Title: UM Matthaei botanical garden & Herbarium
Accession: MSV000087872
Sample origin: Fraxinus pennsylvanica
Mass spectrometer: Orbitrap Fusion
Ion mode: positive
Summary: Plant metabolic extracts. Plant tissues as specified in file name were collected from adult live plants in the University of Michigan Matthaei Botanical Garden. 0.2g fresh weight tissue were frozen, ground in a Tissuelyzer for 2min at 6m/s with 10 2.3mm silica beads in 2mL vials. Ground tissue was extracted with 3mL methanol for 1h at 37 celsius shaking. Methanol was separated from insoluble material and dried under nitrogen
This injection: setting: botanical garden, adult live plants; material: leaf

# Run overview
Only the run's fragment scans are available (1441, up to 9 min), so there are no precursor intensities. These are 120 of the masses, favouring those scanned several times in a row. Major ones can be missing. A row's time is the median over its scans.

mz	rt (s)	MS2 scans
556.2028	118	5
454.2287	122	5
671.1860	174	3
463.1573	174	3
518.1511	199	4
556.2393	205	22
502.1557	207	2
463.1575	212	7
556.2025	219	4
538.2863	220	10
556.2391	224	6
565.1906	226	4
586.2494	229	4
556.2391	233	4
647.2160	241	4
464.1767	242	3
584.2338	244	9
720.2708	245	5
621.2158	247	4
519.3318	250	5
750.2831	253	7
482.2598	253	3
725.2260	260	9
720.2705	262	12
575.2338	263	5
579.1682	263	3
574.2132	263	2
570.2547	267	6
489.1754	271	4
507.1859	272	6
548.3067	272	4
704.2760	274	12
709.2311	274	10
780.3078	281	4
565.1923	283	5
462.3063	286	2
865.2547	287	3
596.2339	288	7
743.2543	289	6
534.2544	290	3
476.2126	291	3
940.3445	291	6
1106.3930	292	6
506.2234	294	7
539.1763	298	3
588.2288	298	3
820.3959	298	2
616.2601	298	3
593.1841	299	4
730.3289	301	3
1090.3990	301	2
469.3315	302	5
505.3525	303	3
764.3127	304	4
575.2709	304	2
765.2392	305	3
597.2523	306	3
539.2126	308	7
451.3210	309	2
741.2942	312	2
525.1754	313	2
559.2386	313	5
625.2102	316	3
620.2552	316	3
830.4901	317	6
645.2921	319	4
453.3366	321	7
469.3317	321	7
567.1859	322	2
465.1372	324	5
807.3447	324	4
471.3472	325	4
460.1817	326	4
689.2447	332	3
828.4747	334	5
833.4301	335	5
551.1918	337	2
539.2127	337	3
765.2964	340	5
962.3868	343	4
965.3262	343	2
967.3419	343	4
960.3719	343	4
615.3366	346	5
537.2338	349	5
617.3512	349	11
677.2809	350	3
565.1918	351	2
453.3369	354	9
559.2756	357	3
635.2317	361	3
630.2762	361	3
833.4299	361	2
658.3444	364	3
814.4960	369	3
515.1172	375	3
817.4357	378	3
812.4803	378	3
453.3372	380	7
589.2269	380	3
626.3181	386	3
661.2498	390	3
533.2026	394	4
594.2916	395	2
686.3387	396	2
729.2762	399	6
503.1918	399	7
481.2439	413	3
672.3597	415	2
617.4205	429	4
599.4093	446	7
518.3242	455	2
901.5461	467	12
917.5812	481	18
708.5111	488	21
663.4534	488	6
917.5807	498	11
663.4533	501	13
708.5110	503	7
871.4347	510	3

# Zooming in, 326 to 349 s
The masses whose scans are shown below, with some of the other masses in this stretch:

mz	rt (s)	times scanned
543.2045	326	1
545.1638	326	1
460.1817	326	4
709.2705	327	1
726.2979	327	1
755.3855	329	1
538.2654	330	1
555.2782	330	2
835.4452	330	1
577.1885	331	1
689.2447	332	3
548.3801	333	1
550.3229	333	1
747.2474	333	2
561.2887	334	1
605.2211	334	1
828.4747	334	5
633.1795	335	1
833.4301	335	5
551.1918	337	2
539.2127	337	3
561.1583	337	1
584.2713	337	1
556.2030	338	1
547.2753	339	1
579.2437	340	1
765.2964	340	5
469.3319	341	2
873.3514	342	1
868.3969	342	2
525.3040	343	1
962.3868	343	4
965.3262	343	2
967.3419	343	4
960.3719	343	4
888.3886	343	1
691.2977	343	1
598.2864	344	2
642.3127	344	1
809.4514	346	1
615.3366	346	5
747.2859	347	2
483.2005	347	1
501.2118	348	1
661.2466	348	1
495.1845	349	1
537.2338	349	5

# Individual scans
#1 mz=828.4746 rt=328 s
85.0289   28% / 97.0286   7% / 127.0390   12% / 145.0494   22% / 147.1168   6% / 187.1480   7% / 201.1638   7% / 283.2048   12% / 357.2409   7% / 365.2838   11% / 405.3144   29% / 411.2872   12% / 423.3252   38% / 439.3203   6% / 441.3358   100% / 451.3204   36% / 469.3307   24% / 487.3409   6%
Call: Ion C42H70NO15+, likely [M+NH4]+ of C42H66O15; structure open.
Peaks: 85.0289 C4H5O2+; 97.0286 C5H5O2+; 127.0390 C6H7O3+; 145.0494 C6H9O4+; 147.1168 C11H15+; 187.1480 C14H19+; 201.1638 C15H21+; 283.2048 C20H27O+; 357.2409 C23H33O3+; 365.2838 C26H37O+; 405.3144 C29H41O+; 411.2872 C27H39O3+; 423.3252 C29H43O2+; 439.3203 C29H43O3+; 441.3358 C29H45O3+; 451.3204 C30H43O3+; 469.3307 C30H45O4+; 487.3409 C30H47O5+

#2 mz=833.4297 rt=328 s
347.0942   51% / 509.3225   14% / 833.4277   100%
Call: Comes out with scan 1, and the two masses fit one molecule, C42H66O15, as [M+NH4]+ there and [M+Na]+ here. That would make the ion C42H66NaO15+.
Peaks: 347.0942 C12H20NaO10+; 509.3225 C30H46NaO5+; 833.4277 C42H66NaO15+ precursor
Structure candidates for C42H66O15 [M+Na]+, most likely first: Rivaloside B, CC1(C)CCC2(C(=O)OC3OC(COC4OC(CO)C(O)C(O)C4O)C(O)C(O)C3O)CCC3(C)C(=CCC4C5(C)CC(O)C(O)C(C)(C)C5CCC43C)C2C1=O (7%); C=C(C(=O)O)C1CCC2(C)C(CC=C3C4CC(C)(C)CCC4(C(=O)OC4OC(COC5OC(CO)C(O)C(O)C5O)C(O)C(O)C4O)CCC32C)C1(C)CCCO (3%); none of these (90%)

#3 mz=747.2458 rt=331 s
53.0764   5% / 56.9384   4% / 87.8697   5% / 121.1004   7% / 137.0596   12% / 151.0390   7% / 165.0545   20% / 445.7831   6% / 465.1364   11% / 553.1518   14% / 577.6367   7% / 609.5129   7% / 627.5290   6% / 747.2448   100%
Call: Low-mass fragments fit 121.1004 C9H13+. Formula candidates: C34H44NaO17+, score 0.32.

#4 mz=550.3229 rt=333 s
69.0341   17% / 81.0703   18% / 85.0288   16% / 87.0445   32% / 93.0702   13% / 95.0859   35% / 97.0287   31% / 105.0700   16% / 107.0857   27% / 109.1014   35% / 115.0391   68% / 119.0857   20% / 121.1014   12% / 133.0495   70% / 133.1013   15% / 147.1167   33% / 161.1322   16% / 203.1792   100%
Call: Ion C26H48NO11+, likely [M+NH4]+ of C26H44O11; structure open.
Peaks: 69.0341 C4H5O+; 81.0703 C6H9+; 85.0288 C4H5O2+; 87.0445 C4H7O2+; 93.0702 C7H9+; 95.0859 C7H11+; 97.0287 C5H5O2+; 105.0700 C8H9+; 107.0857 C8H11+; 109.1014 C8H13+; 115.0391 C5H7O3+; 119.0857 C9H11+; 121.1014 C9H13+; 133.0495 C5H9O4+; 133.1013 C10H13+; 147.1167 C11H15+; 161.1322 C12H17+; 203.1792 C15H23+

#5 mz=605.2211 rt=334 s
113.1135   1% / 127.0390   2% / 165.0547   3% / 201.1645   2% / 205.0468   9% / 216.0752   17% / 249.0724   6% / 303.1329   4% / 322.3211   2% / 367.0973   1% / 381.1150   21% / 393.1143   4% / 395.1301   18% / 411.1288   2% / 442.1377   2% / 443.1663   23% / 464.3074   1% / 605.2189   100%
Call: Ion C28H38NaO13+, likely [M+Na]+ of C28H38O13; structure open.
Peaks: 127.0390 C6H7O3+; 165.0547 C9H9O3+; 201.1645 C15H21+; 205.0468 C9H10NaO4+; 216.0752 C11H13NaO3+•; 249.0724 C11H14NaO5+; 381.1150 C16H22NaO9+; 393.1143 C17H22NaO9+; 395.1301 C17H24NaO9+; 411.1288 C19H23O10+; 443.1663 C22H28NaO8+; 605.2189 C28H38NaO13+ precursor
Structure candidates for C28H38O13 [M+Na]+, most likely first: C=CCc1cc(OC)c(OC(CO)C(O)c2cc(OC)c(OC3OC(CO)C(O)C(O)C3O)c(OC)c2)c(OC)c1 (in silico) (11%); none of these (89%)

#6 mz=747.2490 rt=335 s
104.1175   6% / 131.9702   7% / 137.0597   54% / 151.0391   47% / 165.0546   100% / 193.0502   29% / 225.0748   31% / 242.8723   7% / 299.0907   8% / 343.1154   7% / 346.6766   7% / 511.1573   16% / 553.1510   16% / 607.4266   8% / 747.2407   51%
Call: Low-mass fragments fit 104.1175 C4H14N3+. Formula candidates: C34H44NaO17+, score 0.12.

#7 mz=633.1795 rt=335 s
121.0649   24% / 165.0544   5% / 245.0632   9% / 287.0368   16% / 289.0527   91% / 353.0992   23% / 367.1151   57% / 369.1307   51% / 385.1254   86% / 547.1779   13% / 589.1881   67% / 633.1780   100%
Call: Ion C28H34NaO15+, likely [M+Na]+ of C28H34O15; structure open.
Peaks: 121.0649 C8H9O+; 165.0544 C9H9O3+; 245.0632 C8H14NaO7+; 287.0368 C9H12NaO9+; 289.0527 C9H14NaO9+; 353.0992 C18H18NaO6+; 367.1151 C19H20NaO6+; 369.1307 C19H22NaO6+; 385.1254 C19H22NaO7+; 547.1779 C25H32NaO12+ (loss of C3H2O3); 589.1881 C27H34NaO13+ (loss of CO2); 633.1780 C28H34NaO15+ precursor
Structure candidates for C28H34O15 [M+Na]+, most likely first: CC=C1C(OC2OC(COC(=O)CC(=O)O)C(O)C(O)C2O)OC=C(C(=O)OC)C1CC(=O)OCCc1ccc(O)cc1 (in silico) (13%); none of these (87%)

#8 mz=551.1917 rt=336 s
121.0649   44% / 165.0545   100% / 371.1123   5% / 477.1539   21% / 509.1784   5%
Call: Ion formula probably C30H31O10+.
Peaks: 121.0649 C8H9O+; 165.0545 C9H9O3+; 371.1123 C20H19O7+; 477.1539 C27H25O8+ (loss of C3H6O2); 509.1784 C28H29O9+ (loss of C2H2O)

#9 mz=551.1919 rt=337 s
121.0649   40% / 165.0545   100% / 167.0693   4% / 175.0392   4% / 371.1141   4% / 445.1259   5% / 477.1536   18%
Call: Ion formula probably C30H31O10+.
Peaks: 121.0649 C8H9O+; 165.0545 C9H9O3+; 167.0693 C9H11O3+; 175.0392 C10H7O3+; 445.1259 C26H21O7+; 477.1536 C27H25O8+ (loss of C3H6O2)

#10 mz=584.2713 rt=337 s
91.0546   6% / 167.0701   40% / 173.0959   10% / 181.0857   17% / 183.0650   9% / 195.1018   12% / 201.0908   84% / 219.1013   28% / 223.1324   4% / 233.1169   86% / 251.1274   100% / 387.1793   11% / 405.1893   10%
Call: Ion C28H42NO12+, likely [M+NH4]+ of C28H38O12; structure open.
Peaks: 91.0546 C7H7+; 167.0701 C9H11O3+; 173.0959 C12H13O+; 181.0857 C10H13O3+; 183.0650 C9H11O4+; 195.1018 C11H15O3+; 201.0908 C13H13O2+; 219.1013 C13H15O3+; 223.1324 C13H19O3+; 233.1169 C14H17O3+; 251.1274 C14H19O4+; 387.1793 C22H27O6+; 405.1893 C22H29O7+
Structure candidates for C28H38O12 [M+NH4]+, most likely first: COc1cc(C2OC(c3cc(OC)c(OC4OC(CO)C(O)C(O)C4O)c(OC)c3)C(C)C2C)cc(OC)c1O (in silico) (14%); none of these (86%)

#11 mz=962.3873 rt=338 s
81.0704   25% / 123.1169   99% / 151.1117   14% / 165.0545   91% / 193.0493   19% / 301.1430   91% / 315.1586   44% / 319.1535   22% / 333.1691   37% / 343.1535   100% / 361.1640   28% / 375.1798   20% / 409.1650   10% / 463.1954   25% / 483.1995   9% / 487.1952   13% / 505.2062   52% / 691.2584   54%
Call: Low-mass fragments fit 151.1117 C10H15O+, 123.1169 C9H15+, 81.0704 C6H9+.

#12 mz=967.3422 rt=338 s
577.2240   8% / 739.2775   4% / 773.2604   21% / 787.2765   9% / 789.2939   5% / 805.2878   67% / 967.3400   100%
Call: Precursor loses C6H10O5 to 805.2878, C6H12O6 to 787.2765.

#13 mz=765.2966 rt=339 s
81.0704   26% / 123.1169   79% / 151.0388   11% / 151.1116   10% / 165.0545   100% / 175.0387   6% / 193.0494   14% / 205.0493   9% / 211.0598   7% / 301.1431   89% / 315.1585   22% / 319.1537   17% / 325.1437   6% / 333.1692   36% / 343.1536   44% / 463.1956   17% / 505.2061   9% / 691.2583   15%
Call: Ion formula probably C35H50NaO17+. Another ion of the same compound would help confirm this.
Peaks: 81.0704 C6H9+; 123.1169 C9H15+; 151.0388 C8H7O3+; 151.1116 C10H15O+; 165.0545 C9H9O3+; 175.0387 C10H7O3+; 193.0494 C10H9O4+; 205.0493 C11H9O4+; 211.0598 C10H11O5+; 301.1431 C18H21O4+; 315.1585 C19H23O4+; 319.1537 C18H23O5+; 325.1437 C20H21O4+; 333.1692 C19H25O5+; 343.1536 C20H23O5+

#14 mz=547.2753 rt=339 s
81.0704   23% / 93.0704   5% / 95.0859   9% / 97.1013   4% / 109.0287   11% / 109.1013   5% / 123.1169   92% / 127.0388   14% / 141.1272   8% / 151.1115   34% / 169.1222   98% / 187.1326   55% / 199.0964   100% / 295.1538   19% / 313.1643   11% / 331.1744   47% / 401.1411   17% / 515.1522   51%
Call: Ion C26H43O12+, likely [M+H]+ of C26H42O12; structure open.
Peaks: 81.0704 C6H9+; 93.0704 C7H9+; 95.0859 C7H11+; 97.1013 C7H13+; 109.0287 C6H5O2+; 109.1013 C8H13+; 123.1169 C9H15+; 127.0388 C6H7O3+; 141.1272 C9H17O+; 151.1115 C10H15O+; 169.1222 C10H17O2+; 187.1326 C10H19O3+; 199.0964 C10H15O4+; 295.1538 C16H23O5+; 313.1643 C16H25O6+; 331.1744 C16H27O7+

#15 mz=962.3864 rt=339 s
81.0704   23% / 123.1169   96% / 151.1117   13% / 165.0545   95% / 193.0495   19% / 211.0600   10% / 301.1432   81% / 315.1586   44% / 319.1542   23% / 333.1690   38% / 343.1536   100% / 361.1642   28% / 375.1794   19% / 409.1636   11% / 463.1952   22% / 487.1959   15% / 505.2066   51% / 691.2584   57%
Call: Low-mass fragments fit 151.1117 C10H15O+, 123.1169 C9H15+, 81.0704 C6H9+.

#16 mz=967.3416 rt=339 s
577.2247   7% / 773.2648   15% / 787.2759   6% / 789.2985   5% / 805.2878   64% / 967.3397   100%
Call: Precursor loses C6H10O5 to 805.2878, C6H12O6 to 787.2759.

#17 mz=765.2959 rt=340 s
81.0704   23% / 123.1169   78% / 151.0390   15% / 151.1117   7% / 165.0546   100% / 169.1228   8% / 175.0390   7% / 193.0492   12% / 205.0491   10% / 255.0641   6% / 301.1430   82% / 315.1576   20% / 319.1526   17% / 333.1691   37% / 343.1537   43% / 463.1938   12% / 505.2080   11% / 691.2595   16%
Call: Ion C35H50NaO17+, likely [M+Na]+ of C35H50O17; structure open. Another ion of the same compound would help confirm this.
Peaks: 81.0704 C6H9+; 123.1169 C9H15+; 151.0390 C8H7O3+; 151.1117 C10H15O+; 165.0546 C9H9O3+; 169.1228 C10H17O2+; 175.0390 C10H7O3+; 193.0492 C10H9O4+; 205.0491 C11H9O4+; 255.0641 C15H11O4+; 301.1430 C18H21O4+; 333.1691 C19H25O5+; 343.1537 C20H23O5+; 505.2080 C26H33O10+

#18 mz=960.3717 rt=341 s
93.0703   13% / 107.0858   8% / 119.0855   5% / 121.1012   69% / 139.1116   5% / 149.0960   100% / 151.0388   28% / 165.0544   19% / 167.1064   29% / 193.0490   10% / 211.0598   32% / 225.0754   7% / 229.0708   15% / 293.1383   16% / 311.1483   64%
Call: Low-mass fragments fit 149.0960 C10H13O+, 121.1012 C9H13+, 107.0858 C8H11+, 93.0703 C7H9+.

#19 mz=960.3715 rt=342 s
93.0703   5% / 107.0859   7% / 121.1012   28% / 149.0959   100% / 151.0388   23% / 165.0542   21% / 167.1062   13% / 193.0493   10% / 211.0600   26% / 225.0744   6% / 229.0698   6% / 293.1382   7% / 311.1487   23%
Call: Low-mass fragments fit 149.0959 C10H13O+, 121.1012 C9H13+, 107.0859 C8H11+.

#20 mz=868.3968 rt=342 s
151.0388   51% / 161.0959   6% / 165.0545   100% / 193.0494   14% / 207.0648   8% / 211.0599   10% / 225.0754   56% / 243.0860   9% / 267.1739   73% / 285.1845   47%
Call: Ion C42H62NO18+, likely [M+NH4]+ of C42H58O18; structure open.
Peaks: 151.0388 C8H7O3+; 161.0959 C11H13O+; 165.0545 C9H9O3+; 193.0494 C10H9O4+; 207.0648 C11H11O4+; 211.0599 C10H11O5+; 225.0754 C11H13O5+; 243.0860 C11H15O6+; 267.1739 C19H23O+; 285.1845 C19H25O2+

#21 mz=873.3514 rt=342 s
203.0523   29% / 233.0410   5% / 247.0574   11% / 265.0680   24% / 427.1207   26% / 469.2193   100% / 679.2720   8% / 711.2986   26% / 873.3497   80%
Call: Elutes with scan 20, and together they fit one molecule, C42H58O18, as [M+NH4]+ there and [M+Na]+ here. So this ion is probably C42H58NaO18+.
Peaks: 203.0523 C6H12NaO6+; 233.0410 C10H10NaO5+; 247.0574 C11H12NaO5+; 265.0680 C11H14NaO6+; 427.1207 C17H24NaO11+; 469.2193 C25H34NaO7+; 679.2720 C35H44NaO12+; 711.2986 C36H48NaO13+; 873.3497 C42H58NaO18+ precursor

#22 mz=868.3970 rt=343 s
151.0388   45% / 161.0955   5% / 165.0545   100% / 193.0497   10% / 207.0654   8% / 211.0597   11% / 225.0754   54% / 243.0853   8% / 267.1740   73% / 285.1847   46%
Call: Ion C42H62NO18+, likely [M+NH4]+ of C42H58O18; structure open.
Peaks: 151.0388 C8H7O3+; 161.0955 C11H13O+; 165.0545 C9H9O3+; 193.0497 C10H9O4+; 207.0654 C11H11O4+; 211.0597 C10H11O5+; 225.0754 C11H13O5+; 243.0853 C11H15O6+; 267.1740 C19H23O+; 285.1847 C19H25O2+

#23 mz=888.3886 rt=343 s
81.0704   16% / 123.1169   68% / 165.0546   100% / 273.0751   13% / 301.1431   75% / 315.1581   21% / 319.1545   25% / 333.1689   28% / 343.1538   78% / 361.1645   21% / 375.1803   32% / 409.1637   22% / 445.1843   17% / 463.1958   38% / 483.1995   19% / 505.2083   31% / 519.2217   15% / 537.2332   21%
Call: Low-mass fragments fit 123.1169 C9H15+, 81.0704 C6H9+.

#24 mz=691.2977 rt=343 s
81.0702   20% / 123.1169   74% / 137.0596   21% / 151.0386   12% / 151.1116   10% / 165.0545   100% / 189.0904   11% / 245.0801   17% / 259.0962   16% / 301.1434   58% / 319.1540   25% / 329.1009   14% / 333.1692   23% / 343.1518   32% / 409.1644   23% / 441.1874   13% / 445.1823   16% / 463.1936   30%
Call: Low-mass fragments fit 151.1116 C10H15O+, 123.1169 C9H15+, 81.0702 C6H9+.

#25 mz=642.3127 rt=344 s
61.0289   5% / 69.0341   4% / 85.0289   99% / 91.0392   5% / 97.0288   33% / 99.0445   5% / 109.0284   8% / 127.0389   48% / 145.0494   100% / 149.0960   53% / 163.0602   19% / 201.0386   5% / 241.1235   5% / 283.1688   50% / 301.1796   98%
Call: Ion formula probably C31H48NO13+.
Peaks: 61.0289 C2H5O2+; 69.0341 C4H5O+; 85.0289 C4H5O2+; 91.0392 C3H7O3+; 97.0288 C5H5O2+; 99.0445 C5H7O2+; 109.0284 C6H5O2+; 127.0389 C6H7O3+; 145.0494 C6H9O4+; 149.0960 C10H13O+; 163.0602 C6H11O5+; 201.0386 C8H9O6+; 283.1688 C19H23O2+; 301.1796 C19H25O3+

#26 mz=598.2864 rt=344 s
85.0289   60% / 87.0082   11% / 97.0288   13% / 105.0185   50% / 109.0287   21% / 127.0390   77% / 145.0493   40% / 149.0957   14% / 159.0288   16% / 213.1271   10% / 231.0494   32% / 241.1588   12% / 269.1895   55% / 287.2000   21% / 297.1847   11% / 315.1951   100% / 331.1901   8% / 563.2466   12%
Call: Ion C29H44NO12+, likely [M+NH4]+ of C29H40O12; structure open.
Peaks: 85.0289 C4H5O2+; 87.0082 C3H3O3+; 97.0288 C5H5O2+; 105.0185 C3H5O4+; 109.0287 C6H5O2+; 127.0390 C6H7O3+; 145.0493 C6H9O4+; 149.0957 C10H13O+; 159.0288 C6H7O5+; 213.1271 C15H17O+; 231.0494 C9H11O7+; 241.1588 C17H21O+; 269.1895 C19H25O+; 287.2000 C19H27O2+; 297.1847 C20H25O2+; 315.1951 C20H27O3+; 331.1901 C20H27O4+; 563.2466 C29H39O11+ (loss of H2O + NH3)

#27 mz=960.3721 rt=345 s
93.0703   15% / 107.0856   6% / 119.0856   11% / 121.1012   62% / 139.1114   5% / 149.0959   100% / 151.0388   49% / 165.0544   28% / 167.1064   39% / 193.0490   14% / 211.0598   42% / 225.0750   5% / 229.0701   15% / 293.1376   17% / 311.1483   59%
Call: Low-mass fragments fit 149.0959 C10H13O+, 121.1012 C9H13+, 119.0856 C9H11+, 107.0856 C8H11+, 93.0703 C7H9+.

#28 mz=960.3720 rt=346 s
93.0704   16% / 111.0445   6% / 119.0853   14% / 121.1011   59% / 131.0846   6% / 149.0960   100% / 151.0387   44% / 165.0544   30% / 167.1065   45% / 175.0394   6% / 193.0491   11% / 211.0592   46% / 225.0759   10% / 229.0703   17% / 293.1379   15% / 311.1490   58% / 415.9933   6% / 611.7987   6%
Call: Low-mass fragments fit 149.0960 C10H13O+, 121.1011 C9H13+, 119.0853 C9H11+, 111.0445 C6H7O2+, 93.0704 C7H9+.

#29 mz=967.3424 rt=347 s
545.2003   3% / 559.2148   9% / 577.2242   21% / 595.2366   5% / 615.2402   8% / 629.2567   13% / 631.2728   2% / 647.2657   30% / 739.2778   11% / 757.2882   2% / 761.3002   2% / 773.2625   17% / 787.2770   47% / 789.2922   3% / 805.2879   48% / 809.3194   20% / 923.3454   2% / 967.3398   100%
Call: Precursor loses C6H10O5 to 805.2879, C6H12O6 to 787.2770.

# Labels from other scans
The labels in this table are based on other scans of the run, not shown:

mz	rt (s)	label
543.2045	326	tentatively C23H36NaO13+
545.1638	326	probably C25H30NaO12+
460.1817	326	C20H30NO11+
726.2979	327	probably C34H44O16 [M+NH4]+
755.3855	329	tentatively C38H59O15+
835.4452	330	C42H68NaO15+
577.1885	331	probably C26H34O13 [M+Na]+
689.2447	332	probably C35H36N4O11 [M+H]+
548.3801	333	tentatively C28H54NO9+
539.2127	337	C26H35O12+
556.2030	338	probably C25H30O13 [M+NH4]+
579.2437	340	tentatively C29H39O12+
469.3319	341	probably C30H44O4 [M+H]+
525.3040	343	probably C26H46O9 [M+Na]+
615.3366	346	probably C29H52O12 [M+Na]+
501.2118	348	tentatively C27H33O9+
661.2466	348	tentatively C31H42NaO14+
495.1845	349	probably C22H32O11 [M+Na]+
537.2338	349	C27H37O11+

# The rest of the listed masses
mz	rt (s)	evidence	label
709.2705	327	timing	probably [M+H]+ of the molecule that gives 726.2979 (C34H44O16)
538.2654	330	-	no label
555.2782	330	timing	probably [M+Na]+ of the molecule that gives 550.3229 (C26H44O11)
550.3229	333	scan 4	probably C26H44O11 [M+NH4]+
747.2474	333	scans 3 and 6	no label
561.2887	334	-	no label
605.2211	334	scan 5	probably C28H38O13 [M+Na]+
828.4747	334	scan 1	probably C42H66O15 [M+NH4]+
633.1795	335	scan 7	probably C28H34O15 [M+Na]+
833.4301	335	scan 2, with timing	probably [M+Na]+ of the molecule that gives 828.4747 (C42H66O15)
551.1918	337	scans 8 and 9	tentatively C30H31O10+
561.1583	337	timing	probably [M+Na]+ of the molecule that gives 556.2030 (C25H30O13)
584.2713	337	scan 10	probably C28H38O12 [M+NH4]+
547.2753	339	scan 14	probably C26H42O12 [M+H]+
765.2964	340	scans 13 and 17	probably C35H50O17 [M+Na]+
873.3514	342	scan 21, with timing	probably [M+Na]+ of the molecule that gives 868.3969 (C42H58O18)
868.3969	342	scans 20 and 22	probably C42H58O18 [M+NH4]+
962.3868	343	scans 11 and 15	no label
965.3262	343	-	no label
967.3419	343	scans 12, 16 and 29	no label
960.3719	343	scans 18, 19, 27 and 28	no label
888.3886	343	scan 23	no label
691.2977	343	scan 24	no label
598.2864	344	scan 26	probably C29H40O12 [M+NH4]+
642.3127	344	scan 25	tentatively C31H48NO13+
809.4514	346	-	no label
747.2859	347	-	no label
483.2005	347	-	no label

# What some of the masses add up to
- At 327 s, 2 masses probably come from one molecule, C34H44O16: 726.2979 [M+NH4]+ and 709.2705 [M+H]+.
- At 333 s, 2 masses probably come from one molecule, C26H44O11: 550.3229 [M+NH4]+ and 555.2782 [M+Na]+.
- At 334 s, 2 masses probably come from one molecule, C42H66O15: 828.4747 [M+NH4]+ and 833.4301 [M+Na]+.
- At 338 s, 2 masses probably come from one molecule, C25H30O13: 556.2030 [M+NH4]+ and 561.1583 [M+Na]+.
- At 342 s, 2 masses probably come from one molecule, C42H58O18: 868.3969 [M+NH4]+ and 873.3514 [M+Na]+.